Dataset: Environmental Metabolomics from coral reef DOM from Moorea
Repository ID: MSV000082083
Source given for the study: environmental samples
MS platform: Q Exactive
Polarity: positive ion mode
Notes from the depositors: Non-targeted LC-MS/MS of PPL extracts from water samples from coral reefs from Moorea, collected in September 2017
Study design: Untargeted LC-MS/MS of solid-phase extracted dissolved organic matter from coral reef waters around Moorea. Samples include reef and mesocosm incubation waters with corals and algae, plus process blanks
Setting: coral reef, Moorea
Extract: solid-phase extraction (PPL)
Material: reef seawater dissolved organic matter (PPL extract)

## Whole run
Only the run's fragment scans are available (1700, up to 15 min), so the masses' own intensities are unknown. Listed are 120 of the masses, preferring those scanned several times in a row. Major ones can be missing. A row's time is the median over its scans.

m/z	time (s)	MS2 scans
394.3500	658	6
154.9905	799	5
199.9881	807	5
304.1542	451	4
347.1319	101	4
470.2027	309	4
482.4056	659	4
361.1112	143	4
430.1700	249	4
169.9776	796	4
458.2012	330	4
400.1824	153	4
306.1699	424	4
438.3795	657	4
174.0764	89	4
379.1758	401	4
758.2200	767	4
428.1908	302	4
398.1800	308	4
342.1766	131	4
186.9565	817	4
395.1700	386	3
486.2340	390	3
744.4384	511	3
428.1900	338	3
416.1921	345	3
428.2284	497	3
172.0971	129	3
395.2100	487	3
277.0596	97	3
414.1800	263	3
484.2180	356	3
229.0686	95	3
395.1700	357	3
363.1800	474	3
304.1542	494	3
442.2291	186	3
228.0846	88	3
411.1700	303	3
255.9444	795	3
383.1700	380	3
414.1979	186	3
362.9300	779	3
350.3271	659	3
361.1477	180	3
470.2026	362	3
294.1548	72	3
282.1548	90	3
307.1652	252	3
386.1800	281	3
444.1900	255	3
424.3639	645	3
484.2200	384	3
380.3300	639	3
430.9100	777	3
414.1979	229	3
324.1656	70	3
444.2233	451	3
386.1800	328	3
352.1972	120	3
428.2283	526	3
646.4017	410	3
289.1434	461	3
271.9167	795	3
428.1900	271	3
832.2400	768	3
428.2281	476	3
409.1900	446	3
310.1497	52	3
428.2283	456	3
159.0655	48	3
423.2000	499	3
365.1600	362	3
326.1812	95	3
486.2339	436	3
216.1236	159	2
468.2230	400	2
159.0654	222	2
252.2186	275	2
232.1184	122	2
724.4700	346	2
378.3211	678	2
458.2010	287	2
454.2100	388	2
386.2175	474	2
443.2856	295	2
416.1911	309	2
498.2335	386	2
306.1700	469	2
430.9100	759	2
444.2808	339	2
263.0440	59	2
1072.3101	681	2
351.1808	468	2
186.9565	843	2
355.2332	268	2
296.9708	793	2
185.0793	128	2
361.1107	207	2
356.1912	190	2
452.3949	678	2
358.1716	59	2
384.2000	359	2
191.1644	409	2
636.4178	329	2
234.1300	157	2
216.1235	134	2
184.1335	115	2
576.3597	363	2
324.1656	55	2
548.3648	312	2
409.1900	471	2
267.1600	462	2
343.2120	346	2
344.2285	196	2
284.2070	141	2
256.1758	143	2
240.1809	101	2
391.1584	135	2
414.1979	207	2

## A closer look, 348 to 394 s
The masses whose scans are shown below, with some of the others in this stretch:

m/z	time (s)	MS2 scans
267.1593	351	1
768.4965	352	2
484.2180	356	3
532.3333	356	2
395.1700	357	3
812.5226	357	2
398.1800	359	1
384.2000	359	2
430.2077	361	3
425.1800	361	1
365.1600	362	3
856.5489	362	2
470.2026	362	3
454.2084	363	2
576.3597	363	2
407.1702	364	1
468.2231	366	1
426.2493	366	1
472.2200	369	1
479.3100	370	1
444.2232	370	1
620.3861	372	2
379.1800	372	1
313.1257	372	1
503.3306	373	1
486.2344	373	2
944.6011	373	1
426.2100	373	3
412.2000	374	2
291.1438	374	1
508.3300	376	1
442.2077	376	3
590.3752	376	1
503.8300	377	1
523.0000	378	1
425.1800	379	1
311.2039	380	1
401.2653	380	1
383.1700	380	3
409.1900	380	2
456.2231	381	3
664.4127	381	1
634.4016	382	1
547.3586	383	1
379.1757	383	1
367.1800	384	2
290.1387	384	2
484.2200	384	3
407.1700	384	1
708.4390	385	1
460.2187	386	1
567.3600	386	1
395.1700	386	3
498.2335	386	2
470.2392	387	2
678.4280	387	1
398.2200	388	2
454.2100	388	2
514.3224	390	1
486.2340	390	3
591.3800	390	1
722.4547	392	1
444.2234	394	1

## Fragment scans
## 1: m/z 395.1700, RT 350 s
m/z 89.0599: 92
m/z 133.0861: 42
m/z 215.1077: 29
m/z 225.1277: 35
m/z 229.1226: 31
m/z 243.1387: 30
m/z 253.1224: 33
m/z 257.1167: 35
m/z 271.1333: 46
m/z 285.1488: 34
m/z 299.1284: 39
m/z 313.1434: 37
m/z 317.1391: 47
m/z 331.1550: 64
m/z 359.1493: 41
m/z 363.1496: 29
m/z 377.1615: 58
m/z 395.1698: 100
Ion C20H27O8+, likely [M+H]+ of C20H26O8; structure open. Estimated probability 0.95.
Peak assignments: 395.1698: C20H27O8+ precursor; 359.1493: C20H23O6+ (loss of 2 H2O); 331.1550: C19H23O5+ (loss of CH2O2 + H2O); 317.1391: C18H21O5+ (loss of C2H6O3); 313.1434: C19H21O4+; 299.1284: C18H19O4+; 285.1488: C18H21O3+; 271.1333: C17H19O3+; 257.1167: C16H17O3+; 253.1224: C17H17O2+; 243.1387: C16H19O2+; 229.1226: C15H17O2+; 225.1277: C16H17O+; 215.1077: C14H15O2+; 133.0861: C6H13O3+; 89.0599: C4H9O2+

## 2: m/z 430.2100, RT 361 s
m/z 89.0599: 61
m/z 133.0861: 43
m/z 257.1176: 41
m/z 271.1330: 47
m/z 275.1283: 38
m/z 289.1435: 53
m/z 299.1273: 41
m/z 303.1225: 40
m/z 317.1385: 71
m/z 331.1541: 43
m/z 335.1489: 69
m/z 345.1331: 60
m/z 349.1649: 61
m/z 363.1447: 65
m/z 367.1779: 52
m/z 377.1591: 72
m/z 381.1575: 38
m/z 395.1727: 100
Precursor loses H2O + NH3 to 395.1727. Fragments with one fitting formula: 133.0861 C6H13O3+, 89.0599 C4H9O2+. Often a marker: 133.0861 (polyethylene glycol unit), 89.0599 (polyethylene glycol unit); isomers are possible.

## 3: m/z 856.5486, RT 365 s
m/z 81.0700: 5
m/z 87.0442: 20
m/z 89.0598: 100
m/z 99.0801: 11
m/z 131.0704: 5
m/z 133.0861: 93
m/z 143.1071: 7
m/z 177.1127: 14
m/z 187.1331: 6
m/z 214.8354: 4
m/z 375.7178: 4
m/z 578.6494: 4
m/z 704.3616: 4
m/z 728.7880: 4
Best ion formula, uncertain: C38H82NO19+. Estimated probability 0.66.
Peak assignments: 187.1331: C10H19O3+; 177.1127: C8H17O4+; 143.1071: C8H15O2+; 133.0861: C6H13O3+; 131.0704: C6H11O3+; 99.0801: C6H11O+; 89.0598: C4H9O2+; 87.0442: C4H7O2+; 81.0700: C6H9+
Possible structures for C38H78O19 [M+NH4]+ (probability): CCC(CO)(COCCOCCOCCOCCOCCOCCOCCOCCO)COCCOCCOCCOCCOCCOCCOCCOCCO (in silico) 8%; OCCOCCOCCOCCOCCOCCOCCOCCOCCCCOCCOCCOCCOCCOCCOCCOCCOCCOCCO 4%; none of these 88%

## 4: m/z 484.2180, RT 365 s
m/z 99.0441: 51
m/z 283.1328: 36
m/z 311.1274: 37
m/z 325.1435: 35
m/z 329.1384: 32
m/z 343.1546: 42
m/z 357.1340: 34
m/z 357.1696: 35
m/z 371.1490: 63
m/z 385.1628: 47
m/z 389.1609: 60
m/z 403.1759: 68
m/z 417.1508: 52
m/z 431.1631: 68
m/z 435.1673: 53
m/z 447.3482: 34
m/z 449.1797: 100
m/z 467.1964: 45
Ion C23H34NO10+, likely [M+NH4]+ of C23H30O10; structure open. Estimated probability 0.95.
Peak assignments: 403.1759: C22H27O7+; 389.1609: C21H25O7+; 371.1490: C21H23O6+; 357.1696: C21H25O5+; 357.1340: C20H21O6+; 343.1546: C20H23O5+; 325.1435: C20H21O4+; 99.0441: C5H7O2+

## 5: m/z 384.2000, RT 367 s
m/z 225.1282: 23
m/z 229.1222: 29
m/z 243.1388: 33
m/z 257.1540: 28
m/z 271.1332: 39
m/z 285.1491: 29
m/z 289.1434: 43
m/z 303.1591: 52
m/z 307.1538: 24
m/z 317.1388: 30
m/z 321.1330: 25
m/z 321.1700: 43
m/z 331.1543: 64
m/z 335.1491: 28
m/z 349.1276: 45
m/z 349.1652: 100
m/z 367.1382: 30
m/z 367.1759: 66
Not annotated.

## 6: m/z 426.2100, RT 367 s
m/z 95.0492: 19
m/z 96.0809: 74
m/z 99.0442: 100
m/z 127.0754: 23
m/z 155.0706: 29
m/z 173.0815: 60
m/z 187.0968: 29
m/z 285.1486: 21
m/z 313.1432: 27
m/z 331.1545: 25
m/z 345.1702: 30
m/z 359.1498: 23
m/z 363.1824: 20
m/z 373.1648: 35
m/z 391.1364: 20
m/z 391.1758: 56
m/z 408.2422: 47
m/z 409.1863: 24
Fragments with one fitting formula: 173.0815 C8H13O4+, 155.0706 C8H11O3+, 127.0754 C7H11O2+, 99.0442 C5H7O2+, 96.0809 C6H10N+, 95.0492 C6H7O+.

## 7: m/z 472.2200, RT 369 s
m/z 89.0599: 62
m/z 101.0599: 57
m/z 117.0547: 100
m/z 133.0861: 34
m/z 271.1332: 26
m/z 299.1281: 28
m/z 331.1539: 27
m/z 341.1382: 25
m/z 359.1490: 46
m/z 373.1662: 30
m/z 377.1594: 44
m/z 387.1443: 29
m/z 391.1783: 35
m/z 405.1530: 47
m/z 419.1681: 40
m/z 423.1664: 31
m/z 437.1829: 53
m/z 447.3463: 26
Ion C22H34NO10+, likely [M+NH4]+ of C22H30O10; structure open. Estimated probability 0.88.
Peak assignments: 423.1664: C21H27O9+; 387.1443: C21H23O7+; 377.1594: C20H25O7+; 373.1662: C21H25O6+; 359.1490: C20H23O6+; 341.1382: C20H21O5+; 331.1539: C19H23O5+; 133.0861: C6H13O3+; 117.0547: C5H9O3+; 101.0599: C5H9O2+; 89.0599: C4H9O2+

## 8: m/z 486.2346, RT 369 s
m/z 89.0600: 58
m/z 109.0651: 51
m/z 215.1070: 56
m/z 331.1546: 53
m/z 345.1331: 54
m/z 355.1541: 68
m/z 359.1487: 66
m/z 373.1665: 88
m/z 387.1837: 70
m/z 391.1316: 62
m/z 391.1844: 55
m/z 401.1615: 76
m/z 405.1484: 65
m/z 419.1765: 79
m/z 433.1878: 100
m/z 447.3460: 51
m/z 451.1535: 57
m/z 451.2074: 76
Composition C23H36NO10+; not identified further.

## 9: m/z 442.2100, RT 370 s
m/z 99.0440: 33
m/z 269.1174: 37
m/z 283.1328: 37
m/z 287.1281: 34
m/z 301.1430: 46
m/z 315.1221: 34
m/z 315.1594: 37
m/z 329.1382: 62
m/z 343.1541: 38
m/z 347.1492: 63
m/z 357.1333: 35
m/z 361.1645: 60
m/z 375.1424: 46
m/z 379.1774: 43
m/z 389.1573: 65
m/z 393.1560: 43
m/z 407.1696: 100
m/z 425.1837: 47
Precursor loses NH3 to 425.1837. Fragments with one fitting formula: 99.0440 C5H7O2+.

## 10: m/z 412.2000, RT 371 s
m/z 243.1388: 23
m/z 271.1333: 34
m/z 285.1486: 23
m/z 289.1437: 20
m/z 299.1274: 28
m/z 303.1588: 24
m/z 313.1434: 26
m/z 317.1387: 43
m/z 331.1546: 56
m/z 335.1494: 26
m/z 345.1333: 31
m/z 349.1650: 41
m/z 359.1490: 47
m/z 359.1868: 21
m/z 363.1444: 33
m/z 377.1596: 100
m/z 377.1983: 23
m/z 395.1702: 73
Unassigned.

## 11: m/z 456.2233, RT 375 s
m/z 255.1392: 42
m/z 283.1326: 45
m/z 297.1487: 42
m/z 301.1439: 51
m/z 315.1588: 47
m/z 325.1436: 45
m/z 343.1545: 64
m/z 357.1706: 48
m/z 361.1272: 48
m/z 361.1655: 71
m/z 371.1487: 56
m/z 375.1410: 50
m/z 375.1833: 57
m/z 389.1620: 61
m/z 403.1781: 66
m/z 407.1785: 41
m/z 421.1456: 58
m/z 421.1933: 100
Composition C22H34NO9+; not identified further. This scan alone may not settle the call.

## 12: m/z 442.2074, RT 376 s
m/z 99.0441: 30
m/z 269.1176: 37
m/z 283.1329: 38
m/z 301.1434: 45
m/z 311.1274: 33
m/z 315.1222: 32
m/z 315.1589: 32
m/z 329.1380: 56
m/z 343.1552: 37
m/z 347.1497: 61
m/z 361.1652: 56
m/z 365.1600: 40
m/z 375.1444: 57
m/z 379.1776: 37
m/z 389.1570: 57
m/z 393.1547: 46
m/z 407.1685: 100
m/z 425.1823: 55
Ion C21H32NO9+, likely [M+NH4]+ of C21H28O9; structure open. Estimated probability 0.95.
Peak assignments: 425.1823: C21H29O9+ (loss of NH3); 393.1547: C20H25O8+; 375.1444: C20H23O7+; 365.1600: C19H25O7+ (loss of C2H7NO2); 361.1652: C20H25O6+; 347.1497: C19H23O6+; 343.1552: C20H23O5+; 329.1380: C19H21O5+; 315.1589: C19H23O4+; 315.1222: C18H19O5+; 311.1274: C19H19O4+; 301.1434: C18H21O4+; 283.1329: C18H19O3+; 99.0441: C5H7O2+

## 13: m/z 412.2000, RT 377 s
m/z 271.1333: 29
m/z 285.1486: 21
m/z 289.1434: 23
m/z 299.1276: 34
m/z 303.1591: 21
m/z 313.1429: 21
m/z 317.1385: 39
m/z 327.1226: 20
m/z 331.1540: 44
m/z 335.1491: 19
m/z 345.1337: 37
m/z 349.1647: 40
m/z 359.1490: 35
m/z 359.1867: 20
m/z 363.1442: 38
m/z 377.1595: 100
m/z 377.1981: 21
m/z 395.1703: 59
Unknown.

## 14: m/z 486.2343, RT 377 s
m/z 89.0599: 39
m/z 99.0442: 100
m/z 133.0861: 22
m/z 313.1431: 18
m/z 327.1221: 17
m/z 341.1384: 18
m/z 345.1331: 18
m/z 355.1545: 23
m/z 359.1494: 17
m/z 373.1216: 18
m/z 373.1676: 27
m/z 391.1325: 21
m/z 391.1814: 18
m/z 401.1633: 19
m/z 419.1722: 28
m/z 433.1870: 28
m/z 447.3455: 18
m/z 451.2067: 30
Ion C23H36NO10+, likely [M+NH4]+ of C23H32O10; structure open. Estimated probability 0.82.
Peak assignments: 433.1870: C23H29O8+ (loss of 2 H2O + NH3); 359.1494: C20H23O6+; 355.1545: C21H23O5+; 341.1384: C20H21O5+; 133.0861: C6H13O3+; 99.0442: C5H7O2+; 89.0599: C4H9O2+

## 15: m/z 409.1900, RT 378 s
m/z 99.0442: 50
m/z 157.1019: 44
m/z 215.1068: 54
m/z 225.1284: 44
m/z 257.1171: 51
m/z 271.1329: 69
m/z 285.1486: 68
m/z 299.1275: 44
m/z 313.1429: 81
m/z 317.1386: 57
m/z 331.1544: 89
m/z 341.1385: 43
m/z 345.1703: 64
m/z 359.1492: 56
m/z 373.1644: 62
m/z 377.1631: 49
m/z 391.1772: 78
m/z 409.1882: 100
Reads as calcium adduct ion (CaC17H36NO5Cl+). Estimated probability 0.80.

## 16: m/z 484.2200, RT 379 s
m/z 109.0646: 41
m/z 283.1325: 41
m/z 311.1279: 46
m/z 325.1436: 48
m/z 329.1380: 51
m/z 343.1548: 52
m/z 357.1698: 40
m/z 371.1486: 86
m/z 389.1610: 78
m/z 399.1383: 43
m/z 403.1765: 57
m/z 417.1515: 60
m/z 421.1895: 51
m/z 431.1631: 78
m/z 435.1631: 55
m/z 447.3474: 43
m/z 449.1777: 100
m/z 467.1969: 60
Ion C23H34NO10+, likely [M+NH4]+ of C23H30O10; structure open. Estimated probability 0.95.
Peak assignments: 403.1765: C22H27O7+; 389.1610: C21H25O7+; 371.1486: C21H23O6+; 357.1698: C21H25O5+; 343.1548: C20H23O5+; 325.1436: C20H21O4+; 109.0646: C7H9O+

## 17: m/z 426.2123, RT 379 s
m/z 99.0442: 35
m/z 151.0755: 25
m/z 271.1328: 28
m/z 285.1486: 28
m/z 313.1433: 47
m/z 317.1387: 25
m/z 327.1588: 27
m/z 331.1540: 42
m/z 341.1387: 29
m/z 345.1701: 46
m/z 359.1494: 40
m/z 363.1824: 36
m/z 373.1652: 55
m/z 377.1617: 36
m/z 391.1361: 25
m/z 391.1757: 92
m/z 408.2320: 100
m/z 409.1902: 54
Ion C21H32NO8+, likely [M+NH4]+ of C21H28O8; structure open. Estimated probability 0.97.
Peak assignments: 391.1757: C21H27O7+ (loss of H2O + NH3); 373.1652: C21H25O6+ (loss of 2 H2O + NH3); 359.1494: C20H23O6+; 345.1701: C20H25O5+; 341.1387: C20H21O5+; 331.1540: C19H23O5+; 327.1588: C20H23O4+; 317.1387: C18H21O5+; 313.1433: C19H21O4+; 285.1486: C18H21O3+; 151.0755: C9H11O2+; 99.0442: C5H7O2+

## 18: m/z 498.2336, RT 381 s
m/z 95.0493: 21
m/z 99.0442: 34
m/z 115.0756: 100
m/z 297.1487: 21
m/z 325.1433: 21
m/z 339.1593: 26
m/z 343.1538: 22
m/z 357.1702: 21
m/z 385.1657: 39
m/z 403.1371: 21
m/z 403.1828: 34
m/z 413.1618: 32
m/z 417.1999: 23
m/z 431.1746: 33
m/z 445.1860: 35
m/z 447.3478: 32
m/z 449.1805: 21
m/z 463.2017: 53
Composition C24H36NO10+; not identified further. This scan alone may not settle the call. Estimated probability 0.97.
Peak assignments: 449.1805: C23H29O9+; 445.1860: C24H29O8+ (loss of 2 H2O + NH3); 417.1999: C19H31NO9+•; 385.1657: C22H25O6+; 357.1702: C21H25O5+; 339.1593: C21H23O4+; 115.0756: C6H11O2+; 99.0442: C5H7O2+; 95.0493: C6H7O+

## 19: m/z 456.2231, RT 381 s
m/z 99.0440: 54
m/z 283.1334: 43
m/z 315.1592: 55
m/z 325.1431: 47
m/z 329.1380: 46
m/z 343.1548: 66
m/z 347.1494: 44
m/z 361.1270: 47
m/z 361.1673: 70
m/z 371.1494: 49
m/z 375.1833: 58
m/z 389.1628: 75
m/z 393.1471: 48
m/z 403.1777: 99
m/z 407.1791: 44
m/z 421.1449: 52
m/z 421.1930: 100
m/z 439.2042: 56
Composition C22H34NO9+; not identified further.

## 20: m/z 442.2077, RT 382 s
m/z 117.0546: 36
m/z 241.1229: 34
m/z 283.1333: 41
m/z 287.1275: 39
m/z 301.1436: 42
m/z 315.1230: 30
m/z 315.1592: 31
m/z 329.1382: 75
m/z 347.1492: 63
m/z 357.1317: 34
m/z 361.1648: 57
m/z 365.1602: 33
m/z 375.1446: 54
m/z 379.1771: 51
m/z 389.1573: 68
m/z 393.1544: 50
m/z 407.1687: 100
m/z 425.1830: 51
Ion C21H32NO9+, likely [M+NH4]+ of C21H28O9; structure open. Estimated probability 0.96.
Peak assignments: 393.1544: C20H25O8+; 375.1446: C20H23O7+; 365.1602: C19H25O7+ (loss of C2H7NO2); 361.1648: C20H25O6+; 347.1492: C19H23O6+; 329.1382: C19H21O5+; 315.1592: C19H23O4+; 315.1230: C18H19O5+; 301.1436: C18H21O4+; 283.1333: C18H19O3+; 241.1229: C16H17O2+; 117.0546: C5H9O3+

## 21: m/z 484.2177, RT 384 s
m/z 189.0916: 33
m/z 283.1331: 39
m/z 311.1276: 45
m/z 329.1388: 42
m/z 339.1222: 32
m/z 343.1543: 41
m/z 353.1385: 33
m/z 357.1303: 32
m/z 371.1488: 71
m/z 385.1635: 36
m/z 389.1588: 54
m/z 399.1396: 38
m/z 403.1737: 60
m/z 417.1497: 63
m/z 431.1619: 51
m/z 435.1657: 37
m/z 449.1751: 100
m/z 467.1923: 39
Ion C23H34NO10+, likely [M+NH4]+ of C23H30O10; structure open. Estimated probability 0.95.
Peak assignments: 467.1923: C23H31O10+ (loss of NH3); 435.1657: C22H27O9+; 371.1488: C21H23O6+; 353.1385: C21H21O5+; 343.1543: C20H23O5+; 339.1222: C20H19O5+; 189.0916: C12H13O2+

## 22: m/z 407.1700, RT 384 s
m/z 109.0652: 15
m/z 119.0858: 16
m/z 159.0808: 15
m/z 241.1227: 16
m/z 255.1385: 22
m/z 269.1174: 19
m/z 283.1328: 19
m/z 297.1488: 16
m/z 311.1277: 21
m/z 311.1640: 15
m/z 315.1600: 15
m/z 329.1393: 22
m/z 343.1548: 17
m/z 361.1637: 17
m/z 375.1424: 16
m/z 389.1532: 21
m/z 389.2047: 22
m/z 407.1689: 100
Best ion formula, uncertain: C21H27O8+. Estimated probability 0.65.
Peak assignments: 407.1689: C21H27O8+ precursor; 343.1548: C20H23O5+ (loss of CH2O2 + H2O); 329.1393: C19H21O5+ (loss of C2H6O3); 315.1600: C19H23O4+ (loss of C2H4O4); 311.1640: C20H23O3+ (loss of CH4O5); 311.1277: C19H19O4+; 297.1488: C19H21O3+; 283.1328: C18H19O3+; 269.1174: C17H17O3+; 255.1385: C17H19O2+; 241.1227: C16H17O2+; 159.0808: C11H11O+; 119.0858: C9H11+; 109.0652: C7H9O+

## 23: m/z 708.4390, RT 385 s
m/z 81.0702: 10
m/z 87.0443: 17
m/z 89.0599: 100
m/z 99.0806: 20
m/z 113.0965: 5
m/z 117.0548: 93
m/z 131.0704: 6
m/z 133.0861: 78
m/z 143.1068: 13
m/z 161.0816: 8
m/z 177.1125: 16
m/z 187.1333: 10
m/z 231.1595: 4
Best ion formula, uncertain: C31H66NO16+. Estimated probability 0.77.
Peak assignments: 231.1595: C12H23O4+; 187.1333: C10H19O3+; 177.1125: C8H17O4+; 161.0816: C7H13O4+; 143.1068: C8H15O2+; 133.0861: C6H13O3+; 131.0704: C6H11O3+; 117.0548: C5H9O3+; 113.0965: C7H13O+; 99.0806: C6H11O+; 89.0599: C4H9O2+; 87.0443: C4H7O2+; 81.0702: C6H9+

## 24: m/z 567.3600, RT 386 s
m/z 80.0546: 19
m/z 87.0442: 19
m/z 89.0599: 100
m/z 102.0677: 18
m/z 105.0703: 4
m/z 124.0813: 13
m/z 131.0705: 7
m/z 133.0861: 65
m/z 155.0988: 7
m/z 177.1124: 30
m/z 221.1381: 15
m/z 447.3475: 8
Fragments with one fitting formula: 133.0861 C6H13O3+, 131.0705 C6H11O3+, 89.0599 C4H9O2+, 87.0442 C4H7O2+. Often a marker: 133.0861 (polyethylene glycol unit), 89.0599 (polyethylene glycol unit); isomers are possible.

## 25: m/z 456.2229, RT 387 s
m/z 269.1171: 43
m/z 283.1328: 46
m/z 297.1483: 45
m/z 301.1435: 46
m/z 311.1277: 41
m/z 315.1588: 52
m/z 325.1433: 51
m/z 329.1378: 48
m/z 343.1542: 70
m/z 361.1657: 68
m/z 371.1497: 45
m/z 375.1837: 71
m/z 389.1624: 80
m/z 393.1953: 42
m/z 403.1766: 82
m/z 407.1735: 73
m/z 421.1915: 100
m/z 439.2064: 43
Composition C22H34NO9+; not identified further. This scan alone may not settle the call.

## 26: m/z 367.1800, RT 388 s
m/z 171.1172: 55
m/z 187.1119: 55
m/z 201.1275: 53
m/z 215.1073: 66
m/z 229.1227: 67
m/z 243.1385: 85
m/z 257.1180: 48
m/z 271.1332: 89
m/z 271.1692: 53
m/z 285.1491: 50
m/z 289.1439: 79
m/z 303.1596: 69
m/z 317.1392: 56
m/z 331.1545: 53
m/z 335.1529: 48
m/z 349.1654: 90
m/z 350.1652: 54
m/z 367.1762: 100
Reads as calcium adduct ion (CaC18H31O5+). Estimated probability 0.52.

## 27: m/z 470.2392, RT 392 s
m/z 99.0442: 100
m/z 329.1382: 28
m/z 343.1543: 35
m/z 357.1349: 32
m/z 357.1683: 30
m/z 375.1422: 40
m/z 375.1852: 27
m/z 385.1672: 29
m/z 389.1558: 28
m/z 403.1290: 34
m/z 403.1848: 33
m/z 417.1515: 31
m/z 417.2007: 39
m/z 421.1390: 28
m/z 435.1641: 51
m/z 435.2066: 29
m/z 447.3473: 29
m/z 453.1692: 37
Composition C23H36NO9+; not identified further.

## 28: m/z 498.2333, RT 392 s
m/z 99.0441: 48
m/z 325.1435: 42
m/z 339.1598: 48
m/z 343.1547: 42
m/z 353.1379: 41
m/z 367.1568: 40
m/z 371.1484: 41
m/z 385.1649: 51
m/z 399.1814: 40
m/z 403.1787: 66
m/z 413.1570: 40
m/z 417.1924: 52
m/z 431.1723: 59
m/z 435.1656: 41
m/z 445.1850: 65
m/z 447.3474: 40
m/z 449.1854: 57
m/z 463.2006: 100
Ion C24H36NO10+, likely [M+NH4]+ of C24H32O10; structure open. Estimated probability 0.87.
Peak assignments: 435.1656: C22H27O9+; 417.1924: C23H29O7+; 399.1814: C23H27O6+; 385.1649: C22H25O6+; 371.1484: C21H23O6+; 353.1379: C21H21O5+; 339.1598: C21H23O4+; 99.0441: C5H7O2+

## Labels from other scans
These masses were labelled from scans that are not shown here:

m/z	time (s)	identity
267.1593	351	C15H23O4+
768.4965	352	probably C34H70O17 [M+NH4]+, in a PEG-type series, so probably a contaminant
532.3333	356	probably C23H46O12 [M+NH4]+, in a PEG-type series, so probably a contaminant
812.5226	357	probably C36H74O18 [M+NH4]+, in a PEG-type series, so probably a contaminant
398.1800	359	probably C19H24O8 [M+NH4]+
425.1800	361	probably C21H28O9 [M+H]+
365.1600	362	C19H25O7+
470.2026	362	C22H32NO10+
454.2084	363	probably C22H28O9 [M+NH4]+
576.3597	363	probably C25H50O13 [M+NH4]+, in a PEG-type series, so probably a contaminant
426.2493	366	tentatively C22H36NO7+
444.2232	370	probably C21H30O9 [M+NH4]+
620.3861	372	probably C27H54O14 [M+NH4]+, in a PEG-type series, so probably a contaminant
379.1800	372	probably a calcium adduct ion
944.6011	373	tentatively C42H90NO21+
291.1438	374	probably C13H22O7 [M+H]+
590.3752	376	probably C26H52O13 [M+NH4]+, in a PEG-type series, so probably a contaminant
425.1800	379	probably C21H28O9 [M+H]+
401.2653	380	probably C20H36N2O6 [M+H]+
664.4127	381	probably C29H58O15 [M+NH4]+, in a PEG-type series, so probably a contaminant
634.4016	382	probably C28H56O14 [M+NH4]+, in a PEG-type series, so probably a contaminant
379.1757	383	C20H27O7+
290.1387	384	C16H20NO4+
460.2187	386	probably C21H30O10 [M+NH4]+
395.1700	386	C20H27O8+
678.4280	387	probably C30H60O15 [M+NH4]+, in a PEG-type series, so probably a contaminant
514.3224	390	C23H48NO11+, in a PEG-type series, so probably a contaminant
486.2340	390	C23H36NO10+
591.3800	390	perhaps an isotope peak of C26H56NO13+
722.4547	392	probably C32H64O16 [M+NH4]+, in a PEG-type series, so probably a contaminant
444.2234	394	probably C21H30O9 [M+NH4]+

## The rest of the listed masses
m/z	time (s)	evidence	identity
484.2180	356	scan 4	probably C23H30O10 [M+NH4]+
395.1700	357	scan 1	probably C20H26O8 [M+H]+
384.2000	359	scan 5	unassigned
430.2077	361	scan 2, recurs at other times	unassigned (perhaps background, or a peak's tail)
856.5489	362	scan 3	tentatively C38H82NO19+, in a PEG-type series, so probably a contaminant
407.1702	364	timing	probably [M+H-H2O]+ of the molecule that gives 425.1800 (C21H28O9)
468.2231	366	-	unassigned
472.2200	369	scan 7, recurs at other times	probably C22H30O10 [M+NH4]+ (perhaps background, or a peak's tail)
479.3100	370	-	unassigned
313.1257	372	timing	probably [M+Na]+ of the molecule that gives 291.1438 (C13H22O7)
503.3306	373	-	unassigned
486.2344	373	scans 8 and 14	probably C23H32O10 [M+NH4]+
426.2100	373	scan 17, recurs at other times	probably C21H28O8 [M+NH4]+ (perhaps background, or a peak's tail)
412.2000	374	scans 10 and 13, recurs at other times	unassigned (perhaps background, or a peak's tail)
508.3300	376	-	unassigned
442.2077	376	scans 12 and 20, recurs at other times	probably C21H28O9 [M+NH4]+ (perhaps background, or a peak's tail)
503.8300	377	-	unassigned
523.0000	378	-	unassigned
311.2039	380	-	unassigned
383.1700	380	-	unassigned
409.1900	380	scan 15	probably a calcium adduct ion
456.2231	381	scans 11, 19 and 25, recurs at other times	probably C22H34NO9+ (perhaps background, or a peak's tail)
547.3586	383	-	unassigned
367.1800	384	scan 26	probably a calcium adduct ion
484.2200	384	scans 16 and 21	probably C23H30O10 [M+NH4]+
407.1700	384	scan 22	tentatively C21H27O8+
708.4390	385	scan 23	tentatively C31H66NO16+, in a PEG-type series, so probably a contaminant
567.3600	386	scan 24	unassigned
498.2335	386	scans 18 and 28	probably C24H32O10 [M+NH4]+
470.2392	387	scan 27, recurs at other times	probably C23H36NO9+ (perhaps background, or a peak's tail)
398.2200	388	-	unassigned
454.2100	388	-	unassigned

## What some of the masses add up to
- At 361 s, 2 masses probably come from one molecule, C21H28O9: 425.1800 [M+H]+ and 407.1702 [M+H-H2O]+.
- At 374 s, 2 masses probably come from one molecule, C13H22O7: 291.1438 [M+H]+ and 313.1257 [M+Na]+.